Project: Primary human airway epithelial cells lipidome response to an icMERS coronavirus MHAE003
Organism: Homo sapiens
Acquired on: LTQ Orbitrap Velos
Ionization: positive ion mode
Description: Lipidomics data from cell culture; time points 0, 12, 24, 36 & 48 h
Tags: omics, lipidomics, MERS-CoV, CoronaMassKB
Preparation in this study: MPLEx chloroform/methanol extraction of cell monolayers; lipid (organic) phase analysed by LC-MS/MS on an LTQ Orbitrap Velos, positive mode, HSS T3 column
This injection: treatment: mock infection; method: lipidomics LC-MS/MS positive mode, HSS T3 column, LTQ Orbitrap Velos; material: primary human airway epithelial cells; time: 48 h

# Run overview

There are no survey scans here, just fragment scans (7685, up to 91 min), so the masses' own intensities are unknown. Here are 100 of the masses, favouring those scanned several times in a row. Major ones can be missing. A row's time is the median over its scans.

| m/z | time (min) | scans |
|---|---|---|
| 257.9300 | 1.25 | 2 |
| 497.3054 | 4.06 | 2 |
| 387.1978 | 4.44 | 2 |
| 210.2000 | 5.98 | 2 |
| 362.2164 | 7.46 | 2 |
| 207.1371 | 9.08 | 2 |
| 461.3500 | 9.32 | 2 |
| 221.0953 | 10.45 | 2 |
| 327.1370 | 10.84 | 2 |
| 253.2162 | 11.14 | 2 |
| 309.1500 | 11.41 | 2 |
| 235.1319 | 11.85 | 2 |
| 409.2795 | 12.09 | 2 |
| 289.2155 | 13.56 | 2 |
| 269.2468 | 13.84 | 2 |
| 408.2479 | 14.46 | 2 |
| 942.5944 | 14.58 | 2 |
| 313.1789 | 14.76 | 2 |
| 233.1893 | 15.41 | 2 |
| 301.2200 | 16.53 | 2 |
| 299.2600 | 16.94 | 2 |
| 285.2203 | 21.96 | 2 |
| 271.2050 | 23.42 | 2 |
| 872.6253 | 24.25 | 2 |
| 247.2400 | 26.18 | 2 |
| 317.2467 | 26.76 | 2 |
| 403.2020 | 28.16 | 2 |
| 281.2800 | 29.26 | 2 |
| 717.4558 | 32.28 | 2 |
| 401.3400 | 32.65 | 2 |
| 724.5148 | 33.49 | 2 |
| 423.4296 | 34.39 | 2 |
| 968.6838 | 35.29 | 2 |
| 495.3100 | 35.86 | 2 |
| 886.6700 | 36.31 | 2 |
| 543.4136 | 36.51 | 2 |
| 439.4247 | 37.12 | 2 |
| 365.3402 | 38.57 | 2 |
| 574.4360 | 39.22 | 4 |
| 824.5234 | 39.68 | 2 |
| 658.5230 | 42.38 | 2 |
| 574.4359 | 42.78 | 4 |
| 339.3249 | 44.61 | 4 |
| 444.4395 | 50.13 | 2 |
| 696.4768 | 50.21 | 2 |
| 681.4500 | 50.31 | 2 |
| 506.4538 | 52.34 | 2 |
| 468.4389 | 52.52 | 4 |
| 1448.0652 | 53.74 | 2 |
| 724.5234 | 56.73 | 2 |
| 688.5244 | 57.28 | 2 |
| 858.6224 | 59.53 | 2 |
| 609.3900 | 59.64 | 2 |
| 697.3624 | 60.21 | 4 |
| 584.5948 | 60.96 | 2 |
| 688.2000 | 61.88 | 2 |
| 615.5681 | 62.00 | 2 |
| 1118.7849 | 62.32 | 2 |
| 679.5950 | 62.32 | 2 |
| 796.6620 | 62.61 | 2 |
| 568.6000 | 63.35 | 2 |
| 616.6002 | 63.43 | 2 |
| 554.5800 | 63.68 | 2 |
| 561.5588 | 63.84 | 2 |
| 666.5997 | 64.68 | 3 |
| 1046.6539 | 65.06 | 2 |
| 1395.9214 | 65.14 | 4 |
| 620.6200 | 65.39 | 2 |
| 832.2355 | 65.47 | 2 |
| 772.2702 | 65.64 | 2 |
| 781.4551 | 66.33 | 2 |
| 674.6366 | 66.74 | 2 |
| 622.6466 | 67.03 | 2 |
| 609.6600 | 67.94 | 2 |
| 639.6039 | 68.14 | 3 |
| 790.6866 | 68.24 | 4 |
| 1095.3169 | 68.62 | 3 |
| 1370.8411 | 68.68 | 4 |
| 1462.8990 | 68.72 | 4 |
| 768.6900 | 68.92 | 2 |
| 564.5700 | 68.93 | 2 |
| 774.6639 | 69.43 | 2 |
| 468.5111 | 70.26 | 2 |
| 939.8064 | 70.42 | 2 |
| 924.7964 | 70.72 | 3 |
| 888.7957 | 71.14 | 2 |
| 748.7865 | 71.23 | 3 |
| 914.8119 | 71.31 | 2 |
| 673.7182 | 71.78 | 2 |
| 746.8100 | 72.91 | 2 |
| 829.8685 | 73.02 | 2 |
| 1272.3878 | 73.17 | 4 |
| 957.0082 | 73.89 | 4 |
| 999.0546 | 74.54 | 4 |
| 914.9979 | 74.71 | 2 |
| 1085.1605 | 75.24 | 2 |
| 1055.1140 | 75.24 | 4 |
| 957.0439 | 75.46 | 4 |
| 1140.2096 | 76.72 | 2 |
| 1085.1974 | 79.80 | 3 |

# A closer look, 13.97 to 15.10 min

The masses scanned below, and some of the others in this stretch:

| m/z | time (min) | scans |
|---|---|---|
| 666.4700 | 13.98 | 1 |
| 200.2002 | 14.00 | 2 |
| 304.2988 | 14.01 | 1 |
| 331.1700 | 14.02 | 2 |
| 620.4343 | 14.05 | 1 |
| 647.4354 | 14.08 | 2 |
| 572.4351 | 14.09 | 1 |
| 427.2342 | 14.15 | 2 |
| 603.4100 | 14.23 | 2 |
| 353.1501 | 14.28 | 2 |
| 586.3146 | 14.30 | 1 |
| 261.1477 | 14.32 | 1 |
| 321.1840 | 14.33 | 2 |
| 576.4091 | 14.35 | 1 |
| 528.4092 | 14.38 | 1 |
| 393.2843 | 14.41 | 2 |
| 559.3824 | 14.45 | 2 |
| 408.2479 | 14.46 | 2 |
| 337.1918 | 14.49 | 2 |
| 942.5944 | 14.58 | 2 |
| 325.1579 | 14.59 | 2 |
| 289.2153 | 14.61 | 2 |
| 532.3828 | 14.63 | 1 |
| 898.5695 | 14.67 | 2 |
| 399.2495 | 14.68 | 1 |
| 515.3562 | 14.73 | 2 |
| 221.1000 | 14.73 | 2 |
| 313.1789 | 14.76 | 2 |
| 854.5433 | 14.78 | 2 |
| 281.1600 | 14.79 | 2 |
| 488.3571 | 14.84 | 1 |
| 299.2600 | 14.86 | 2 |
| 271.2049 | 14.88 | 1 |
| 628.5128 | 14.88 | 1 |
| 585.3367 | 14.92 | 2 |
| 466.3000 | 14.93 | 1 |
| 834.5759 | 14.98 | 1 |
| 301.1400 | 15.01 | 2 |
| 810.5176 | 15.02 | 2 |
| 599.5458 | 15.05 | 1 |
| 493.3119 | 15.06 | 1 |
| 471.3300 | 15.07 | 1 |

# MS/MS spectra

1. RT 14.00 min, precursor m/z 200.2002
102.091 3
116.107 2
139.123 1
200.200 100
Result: C12H26NO+; most likely C12H25NO as [M+H]+. No structure assigned. (p = 0.98).
Peak assignments:
- m/z 102.091 C5H12NO+ loss of C7H14
- m/z 116.107 C6H14NO+ loss of C6H12
- m/z 200.200 C12H26NO+ (precursor)
Chance of each structure for C12H25NO [M+H]+:
- Dodecanamide, CCCCCCCCCCCC(N)=O 0.37
- N,N-Dimethyldecanamide, CCCCCCCCCC(=O)N(C)C 0.14
- N-decylacetamide, CCCCCCCCCCNC(C)=O 0.05
- not listed 0.44

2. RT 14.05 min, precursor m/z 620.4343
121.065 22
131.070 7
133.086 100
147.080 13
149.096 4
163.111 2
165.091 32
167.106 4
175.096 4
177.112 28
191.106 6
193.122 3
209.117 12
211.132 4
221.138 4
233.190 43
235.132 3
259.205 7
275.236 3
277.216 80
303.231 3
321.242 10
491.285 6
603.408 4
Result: C32H62NO10+; most likely C32H58O10 as [M+NH4]+. No structure assigned. (p = 1.00).
Peak assignments:
- m/z 121.065 C8H9O+
- m/z 131.070 C6H11O3+
- m/z 133.086 C6H13O3+
- m/z 147.080 C10H11O+
- m/z 149.096 C10H13O+
- m/z 165.091 C10H13O2+
- m/z 175.096 C8H15O4+
- m/z 177.112 C8H17O4+
- m/z 191.106 C12H15O2+
- m/z 209.117 C12H17O3+
- m/z 221.138 C10H21O5+
- m/z 233.190 C16H25O+
- m/z 259.205 C18H27O+
- m/z 277.216 C18H29O2+
- m/z 321.242 C20H33O3+
- m/z 491.285 C24H43O10+
- m/z 603.408 C32H59O10+ loss of NH3
Chance of each structure for C32H58O10 [M+NH4]+:
- Igepal CA, CC(C)(C)CC(C)(C)c1ccc(OCCOCCOCCOCCOCCOCCOCCOCCOCCO)cc1 0.44
- CCCCCCCCc1ccc(OCCOCCOCCOCCOCCOCCOCCOCCOCCO)cc1 0.14
- not listed 0.42

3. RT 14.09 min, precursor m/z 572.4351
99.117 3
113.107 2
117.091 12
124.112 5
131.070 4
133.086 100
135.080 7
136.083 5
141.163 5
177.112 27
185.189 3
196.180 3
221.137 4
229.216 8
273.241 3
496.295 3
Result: C28H62NO10+; most likely C28H58O10 as [M+NH4]+. No structure assigned. (p = 0.97). Likely class: Organooxygen compounds.
Peak assignments:
- m/z 117.091 C6H13O2+
- m/z 133.086 C6H13O3+
- m/z 135.080 C9H11O+
- m/z 141.163 C10H21+
- m/z 177.112 C8H17O4+
- m/z 229.216 C14H29O2+
Chance of each structure for C28H58O10 [M+NH4]+:
- CCCCCCCCCCOCCOCCOCCOCCOCCOCCOCCOCCOCCO 0.50
- CC(C)CCCCCCCOCCOCCOCCOCCOCCOCCOCCOCCOCCO 0.05
- not listed 0.45

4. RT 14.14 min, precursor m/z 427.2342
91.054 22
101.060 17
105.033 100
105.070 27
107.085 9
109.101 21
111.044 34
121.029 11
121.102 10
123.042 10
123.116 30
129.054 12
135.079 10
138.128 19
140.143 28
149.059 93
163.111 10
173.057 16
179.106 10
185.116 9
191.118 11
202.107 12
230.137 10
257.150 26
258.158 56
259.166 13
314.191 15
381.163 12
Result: By mass alone: 140.143 C9H18N+, 138.128 C9H16N+, 123.116 C9H15+, 121.102 C9H13+, 109.101 C8H13+, 107.085 C8H11+, 105.070 C8H9+, 91.054 C7H7+. Often a marker: 91.054 (benzyl or tropylium); isomers are possible.

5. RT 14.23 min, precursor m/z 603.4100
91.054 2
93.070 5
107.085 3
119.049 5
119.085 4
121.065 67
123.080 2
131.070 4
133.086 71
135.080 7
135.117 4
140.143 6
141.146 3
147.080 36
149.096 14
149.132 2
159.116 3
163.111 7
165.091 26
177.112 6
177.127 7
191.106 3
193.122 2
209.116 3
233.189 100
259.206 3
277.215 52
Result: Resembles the [M+H]+ spectrum of Nonoxynol-9 (CCCCCCCCCc1ccc(OCCOCCOCCOCCOCCOCCOCCOCCOCCO)cc1, m/z 617.4259); the precursor differs by -CH2. Formula C32H58O10, [M+H]+. The formula is firmer than the structure.
Peak assignments:
- m/z 91.054 C7H7+
- m/z 121.065 C8H9O+
- m/z 133.086 C6H13O3+
- m/z 147.080 C10H11O+
- m/z 165.091 C10H13O2+
- m/z 177.112 C8H17O4+
- m/z 209.116 C12H17O3+
- m/z 233.189 C16H25O+
- m/z 277.215 C18H29O2+

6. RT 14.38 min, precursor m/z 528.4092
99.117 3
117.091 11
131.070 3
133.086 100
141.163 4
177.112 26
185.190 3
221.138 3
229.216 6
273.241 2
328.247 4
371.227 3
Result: [M+NH4]+ of C26H54O9; a weak lead is CCCCCCCCCCOCCOCCOCCOCCOCCOCCOCCOCCO or something close to it. (p = 0.53). Likely class: Organooxygen compounds.
Peak assignments:
- m/z 117.091 C6H13O2+
- m/z 133.086 C6H13O3+
- m/z 141.163 C10H21+
- m/z 177.112 C8H17O4+
- m/z 229.216 C14H29O2+

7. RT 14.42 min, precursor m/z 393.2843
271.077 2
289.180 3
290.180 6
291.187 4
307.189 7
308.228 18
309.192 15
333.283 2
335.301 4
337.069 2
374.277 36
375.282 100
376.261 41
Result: Best ion formula, uncertain: C21H37N4O3+. Some main peaks are unassigned, so the spectrum may be mixed.

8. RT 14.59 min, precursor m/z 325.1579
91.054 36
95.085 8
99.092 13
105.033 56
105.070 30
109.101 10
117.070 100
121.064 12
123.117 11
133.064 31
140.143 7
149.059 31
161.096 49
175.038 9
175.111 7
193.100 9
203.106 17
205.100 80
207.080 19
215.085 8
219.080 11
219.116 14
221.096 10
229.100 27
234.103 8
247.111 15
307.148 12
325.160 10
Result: Composition C24H21O+; not identified further. (p = 0.95).
Peak assignments:
- m/z 91.054 C7H7+
- m/z 95.085 C7H11+
- m/z 105.033 C7H5O+
- m/z 105.070 C8H9+
- m/z 109.101 C8H13+
- m/z 117.070 C9H9+
- m/z 121.064 C8H9O+
- m/z 133.064 C9H9O+
- m/z 161.096 C11H13O+
- m/z 175.111 C12H15O+
- m/z 193.100 C15H13+
- m/z 205.100 C16H13+
- m/z 207.080 C15H11O+
- m/z 215.085 C17H11+
- m/z 219.080 C16H11O+
- m/z 219.116 C17H15+
- m/z 221.096 C16H13O+
- m/z 229.100 C18H13+ loss of C6H8O
- m/z 247.111 C18H15O+ loss of C6H6
- m/z 307.148 C24H19+ loss of H2O
- m/z 325.160 C24H21O+ (precursor)

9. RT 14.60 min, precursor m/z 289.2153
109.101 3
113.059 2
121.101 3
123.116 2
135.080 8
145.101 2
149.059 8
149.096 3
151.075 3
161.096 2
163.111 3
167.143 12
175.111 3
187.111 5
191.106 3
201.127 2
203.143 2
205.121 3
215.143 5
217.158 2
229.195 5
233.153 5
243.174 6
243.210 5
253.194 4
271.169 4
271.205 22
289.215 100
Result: Composition C19H29O2+; not identified further. (p = 1.00).
Peak assignments:
- m/z 109.101 C8H13+
- m/z 113.059 C6H9O2+
- m/z 121.101 C9H13+
- m/z 123.116 C9H15+
- m/z 135.080 C9H11O+
- m/z 145.101 C11H13+
- m/z 149.059 C9H9O2+
- m/z 149.096 C10H13O+
- m/z 151.075 C9H11O2+
- m/z 161.096 C11H13O+
- m/z 163.111 C11H15O+
- m/z 167.143 C11H19O+
- m/z 175.111 C12H15O+
- m/z 187.111 C13H15O+
- m/z 191.106 C12H15O2+ loss of C7H14
- m/z 201.127 C14H17O+ loss of C5H12O
- m/z 203.143 C14H19O+ loss of C5H10O
- m/z 205.121 C13H17O2+ loss of C6H12
- m/z 215.143 C15H19O+ loss of C4H10O
- m/z 217.158 C15H21O+ loss of C4H8O
- m/z 229.195 C17H25+ loss of C2H4O2
- m/z 233.153 C15H21O2+ loss of C4H8
- m/z 243.174 C17H23O+ loss of C2H6O
- m/z 243.210 C18H27+ loss of CH2O2
- m/z 253.194 C19H25+ loss of 2 H2O
- m/z 271.205 C19H27O+ loss of H2O
- m/z 289.215 C19H29O2+ (precursor)

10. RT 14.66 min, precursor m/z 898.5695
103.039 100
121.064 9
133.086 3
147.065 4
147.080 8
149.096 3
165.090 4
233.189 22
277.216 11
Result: C44H84NO17+; most likely C44H80O17 as [M+NH4]+. No structure assigned. (p = 0.97).
Peak assignments:
- m/z 103.039 C4H7O3+
- m/z 121.064 C8H9O+
- m/z 147.065 C6H11O4+
- m/z 147.080 C10H11O+
- m/z 233.189 C16H25O+
- m/z 277.216 C18H29O2+
Chance of each structure for C44H80O17 [M+NH4]+:
- CCCCCCCCc1ccc(OCCOCCOCCOCCOCCOCCOCCOCCOCCOCCOCCOCCOCCOCCOCC(=O)O)cc1 0.26
- CC(C)(C)CC(C)(C)c1ccc(OCCOCCOCCOCCOCCOCCOCCOCCOCCOCCOCCOCCOCCOCCOCC(=O)O)cc1 (in silico) 0.09
- not listed 0.65

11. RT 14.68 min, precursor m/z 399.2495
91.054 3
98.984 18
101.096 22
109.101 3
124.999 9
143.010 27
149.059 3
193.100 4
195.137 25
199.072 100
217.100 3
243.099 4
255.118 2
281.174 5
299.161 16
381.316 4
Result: Formula C18H39O7P, ion [M+H]+. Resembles Tri(butoxyethyl)phosphate (CCCCOCCOP(=O)(OCCOCCCC)OCCOCCCC) but not peak for peak; possibly an isomer. Belongs to Organic acids and derivatives / Organic phosphoric acids and derivatives.
Peak assignments:
- m/z 124.999 C2H6O4P+
- m/z 143.010 C2H8O5P+
- m/z 199.072 C6H16O5P+
- m/z 243.099 C8H20O6P+
- m/z 299.161 C12H28O6P+

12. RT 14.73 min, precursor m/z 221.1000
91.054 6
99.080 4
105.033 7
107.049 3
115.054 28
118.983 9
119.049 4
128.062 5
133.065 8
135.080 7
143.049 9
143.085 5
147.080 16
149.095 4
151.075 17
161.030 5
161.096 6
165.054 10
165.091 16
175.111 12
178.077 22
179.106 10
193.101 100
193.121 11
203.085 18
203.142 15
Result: By mass alone: 143.085 C11H11+, 115.054 C9H7+, 91.054 C7H7+.

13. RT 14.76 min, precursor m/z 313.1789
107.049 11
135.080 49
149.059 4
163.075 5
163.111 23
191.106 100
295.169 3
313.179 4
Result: Composition C20H25O3+; not identified further. (p = 1.00).
Peak assignments:
- m/z 107.049 C7H7O+
- m/z 135.080 C9H11O+
- m/z 149.059 C9H9O2+
- m/z 163.075 C10H11O2+
- m/z 163.111 C11H15O+
- m/z 191.106 C12H15O2+
- m/z 313.179 C20H25O3+ (precursor)

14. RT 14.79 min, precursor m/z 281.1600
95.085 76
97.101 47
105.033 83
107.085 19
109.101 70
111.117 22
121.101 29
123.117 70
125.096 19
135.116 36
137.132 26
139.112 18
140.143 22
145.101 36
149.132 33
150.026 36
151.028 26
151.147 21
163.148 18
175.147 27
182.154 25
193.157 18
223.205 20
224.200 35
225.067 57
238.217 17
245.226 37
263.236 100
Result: Precursor loses C2H8NO4P to 140.143. By mass alone: 151.147 C11H19+, 149.132 C11H17+, 145.101 C11H13+, 140.143 C9H18N+, 135.116 C10H15+, 111.117 C8H15+, 97.101 C7H13+.

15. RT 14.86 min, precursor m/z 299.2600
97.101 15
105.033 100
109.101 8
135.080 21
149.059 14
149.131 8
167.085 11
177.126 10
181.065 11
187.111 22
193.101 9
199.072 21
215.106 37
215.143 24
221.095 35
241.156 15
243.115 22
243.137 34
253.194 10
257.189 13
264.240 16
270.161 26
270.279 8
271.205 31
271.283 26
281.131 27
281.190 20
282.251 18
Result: By mass alone: 97.101 C7H13+.

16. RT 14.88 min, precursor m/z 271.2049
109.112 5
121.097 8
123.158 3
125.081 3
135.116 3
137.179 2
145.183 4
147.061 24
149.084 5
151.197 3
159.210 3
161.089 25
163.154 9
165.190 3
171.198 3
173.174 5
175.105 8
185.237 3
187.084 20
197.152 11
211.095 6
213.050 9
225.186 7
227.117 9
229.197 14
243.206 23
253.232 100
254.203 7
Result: No annotation.

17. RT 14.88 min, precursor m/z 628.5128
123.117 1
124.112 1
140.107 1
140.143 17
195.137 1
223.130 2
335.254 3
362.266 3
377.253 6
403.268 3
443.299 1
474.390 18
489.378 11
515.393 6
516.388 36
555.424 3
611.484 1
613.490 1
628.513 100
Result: Candidate ion formulas, none certain: C36H70NO7+ 0.77. If C36H70NO7+: fragments: 555.424 C32H59O7+, 516.388 C28H54NO7+, 515.393 C29H55O7+, 489.378 C27H53O7+, 403.268 C21H39O7+, 377.253 C19H37O7+.

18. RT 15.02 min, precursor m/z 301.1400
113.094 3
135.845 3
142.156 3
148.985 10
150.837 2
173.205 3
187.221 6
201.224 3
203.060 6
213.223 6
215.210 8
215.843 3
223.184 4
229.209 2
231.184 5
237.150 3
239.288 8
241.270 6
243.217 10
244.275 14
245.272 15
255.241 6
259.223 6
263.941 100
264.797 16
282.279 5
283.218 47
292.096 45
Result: Best ion formula, uncertain: C16H22NaO4+. This ion alone may not settle the call. Some main peaks are unassigned, so the spectrum may be mixed.

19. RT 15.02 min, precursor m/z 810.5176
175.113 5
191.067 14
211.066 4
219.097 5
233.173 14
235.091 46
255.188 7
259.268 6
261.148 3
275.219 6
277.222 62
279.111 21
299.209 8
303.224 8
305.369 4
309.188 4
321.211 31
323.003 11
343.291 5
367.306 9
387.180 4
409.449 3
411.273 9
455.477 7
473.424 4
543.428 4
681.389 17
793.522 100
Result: Composition C40H76NO15+; not identified further. This scan alone may not settle the call.

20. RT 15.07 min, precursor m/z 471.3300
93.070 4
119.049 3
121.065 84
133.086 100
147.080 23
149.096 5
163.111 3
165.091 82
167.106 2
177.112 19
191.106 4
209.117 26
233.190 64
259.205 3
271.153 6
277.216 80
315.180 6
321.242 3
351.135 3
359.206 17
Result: Tentatively CC(C)(C)CC(C)(C)c1ccc(OCCOCCOCCOCCOCCOCCO)cc1 (C26H46O7, [M+H]+). (p = 0.67). Likely class: Benzene and substituted derivatives.
Peak assignments:
- m/z 121.065 C8H9O+
- m/z 147.080 C10H11O+
- m/z 149.096 C10H13O+
- m/z 165.091 C10H13O2+
- m/z 209.117 C12H17O3+
- m/z 233.190 C16H25O+
- m/z 271.153 C14H23O5+
- m/z 277.216 C18H29O2+
- m/z 315.180 C16H27O6+
- m/z 359.206 C18H31O7+
Chance of each structure for C26H46O7 [M+H]+:
- CC(C)(C)CC(C)(C)c1ccc(OCCOCCOCCOCCOCCOCCO)cc1 0.67
- not listed 0.33

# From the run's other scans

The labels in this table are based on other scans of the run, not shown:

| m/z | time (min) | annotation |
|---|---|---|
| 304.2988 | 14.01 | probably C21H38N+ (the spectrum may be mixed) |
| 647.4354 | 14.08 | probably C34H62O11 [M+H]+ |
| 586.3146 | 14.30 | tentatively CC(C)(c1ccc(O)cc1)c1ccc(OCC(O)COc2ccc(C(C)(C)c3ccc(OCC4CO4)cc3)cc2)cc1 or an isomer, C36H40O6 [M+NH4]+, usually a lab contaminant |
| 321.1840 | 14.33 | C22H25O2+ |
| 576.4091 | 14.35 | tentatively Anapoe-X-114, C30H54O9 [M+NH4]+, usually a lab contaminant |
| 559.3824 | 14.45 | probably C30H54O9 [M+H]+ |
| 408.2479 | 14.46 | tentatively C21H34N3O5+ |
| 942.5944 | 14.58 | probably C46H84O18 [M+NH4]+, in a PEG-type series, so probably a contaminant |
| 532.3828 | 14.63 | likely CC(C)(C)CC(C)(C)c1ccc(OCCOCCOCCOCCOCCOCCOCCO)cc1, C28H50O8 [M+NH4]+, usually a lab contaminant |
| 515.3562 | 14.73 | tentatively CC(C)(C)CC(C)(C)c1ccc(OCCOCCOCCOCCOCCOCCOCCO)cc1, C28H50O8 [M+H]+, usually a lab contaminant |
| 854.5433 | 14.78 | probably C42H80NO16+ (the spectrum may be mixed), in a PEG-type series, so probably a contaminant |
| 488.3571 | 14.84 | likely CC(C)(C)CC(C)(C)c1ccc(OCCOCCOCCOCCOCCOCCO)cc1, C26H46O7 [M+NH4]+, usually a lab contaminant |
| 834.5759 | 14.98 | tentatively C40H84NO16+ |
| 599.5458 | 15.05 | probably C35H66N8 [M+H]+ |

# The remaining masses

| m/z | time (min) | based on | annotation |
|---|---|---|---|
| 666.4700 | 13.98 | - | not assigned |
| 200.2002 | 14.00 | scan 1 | probably C12H25NO [M+H]+ |
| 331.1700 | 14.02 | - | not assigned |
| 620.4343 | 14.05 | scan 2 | probably C32H58O10 [M+NH4]+ |
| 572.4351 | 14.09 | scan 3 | probably C28H58O10 [M+NH4]+ |
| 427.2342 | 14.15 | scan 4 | not assigned |
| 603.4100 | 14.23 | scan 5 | probably C32H58O10 [M+H]+ |
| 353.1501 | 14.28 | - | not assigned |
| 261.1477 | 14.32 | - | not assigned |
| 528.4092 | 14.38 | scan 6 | tentatively CCCCCCCCCCOCCOCCOCCOCCOCCOCCOCCOCCO or an isomer, C26H54O9 [M+NH4]+, usually a lab contaminant |
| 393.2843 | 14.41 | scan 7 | tentatively C21H37N4O3+ (the spectrum may be mixed) |
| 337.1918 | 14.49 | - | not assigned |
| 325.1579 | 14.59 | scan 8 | C24H21O+ |
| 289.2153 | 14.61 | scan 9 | C19H29O2+ |
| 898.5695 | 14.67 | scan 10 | probably C44H80O17 [M+NH4]+, in a PEG-type series, so probably a contaminant |
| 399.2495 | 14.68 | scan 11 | tentatively Tri(butoxyethyl)phosphate or an isomer, C18H39O7P [M+H]+, usually a lab contaminant |
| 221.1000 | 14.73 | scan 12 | not assigned |
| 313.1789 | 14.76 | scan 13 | C20H25O3+ |
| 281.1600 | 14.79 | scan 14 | not assigned |
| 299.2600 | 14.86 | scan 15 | not assigned |
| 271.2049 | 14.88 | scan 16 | not assigned |
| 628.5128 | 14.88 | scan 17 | not assigned |
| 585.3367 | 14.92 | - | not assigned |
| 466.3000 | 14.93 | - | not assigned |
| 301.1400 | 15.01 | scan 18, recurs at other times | tentatively C16H22NaO4+ (the spectrum may be mixed) (perhaps background, or a peak's tail) |
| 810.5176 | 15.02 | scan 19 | probably C40H76NO15+, in a PEG-type series, so probably a contaminant |
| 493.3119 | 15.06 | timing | probably [M+Na]+ of the molecule that gives 471.3300 (C26H46O7), usually a lab contaminant |
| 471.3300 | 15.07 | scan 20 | tentatively CC(C)(C)CC(C)(C)c1ccc(OCCOCCOCCOCCOCCOCCO)cc1, C26H46O7 [M+H]+, usually a lab contaminant |

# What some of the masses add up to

- At 15.07 min, 2 masses probably come from one molecule, tentatively CC(C)(C)CC(C)(C)c1ccc(OCCOCCOCCOCCOCCOCCO)cc1 (C26H46O7), usually a lab contaminant: 471.3300 [M+H]+ and 493.3119 [M+Na]+.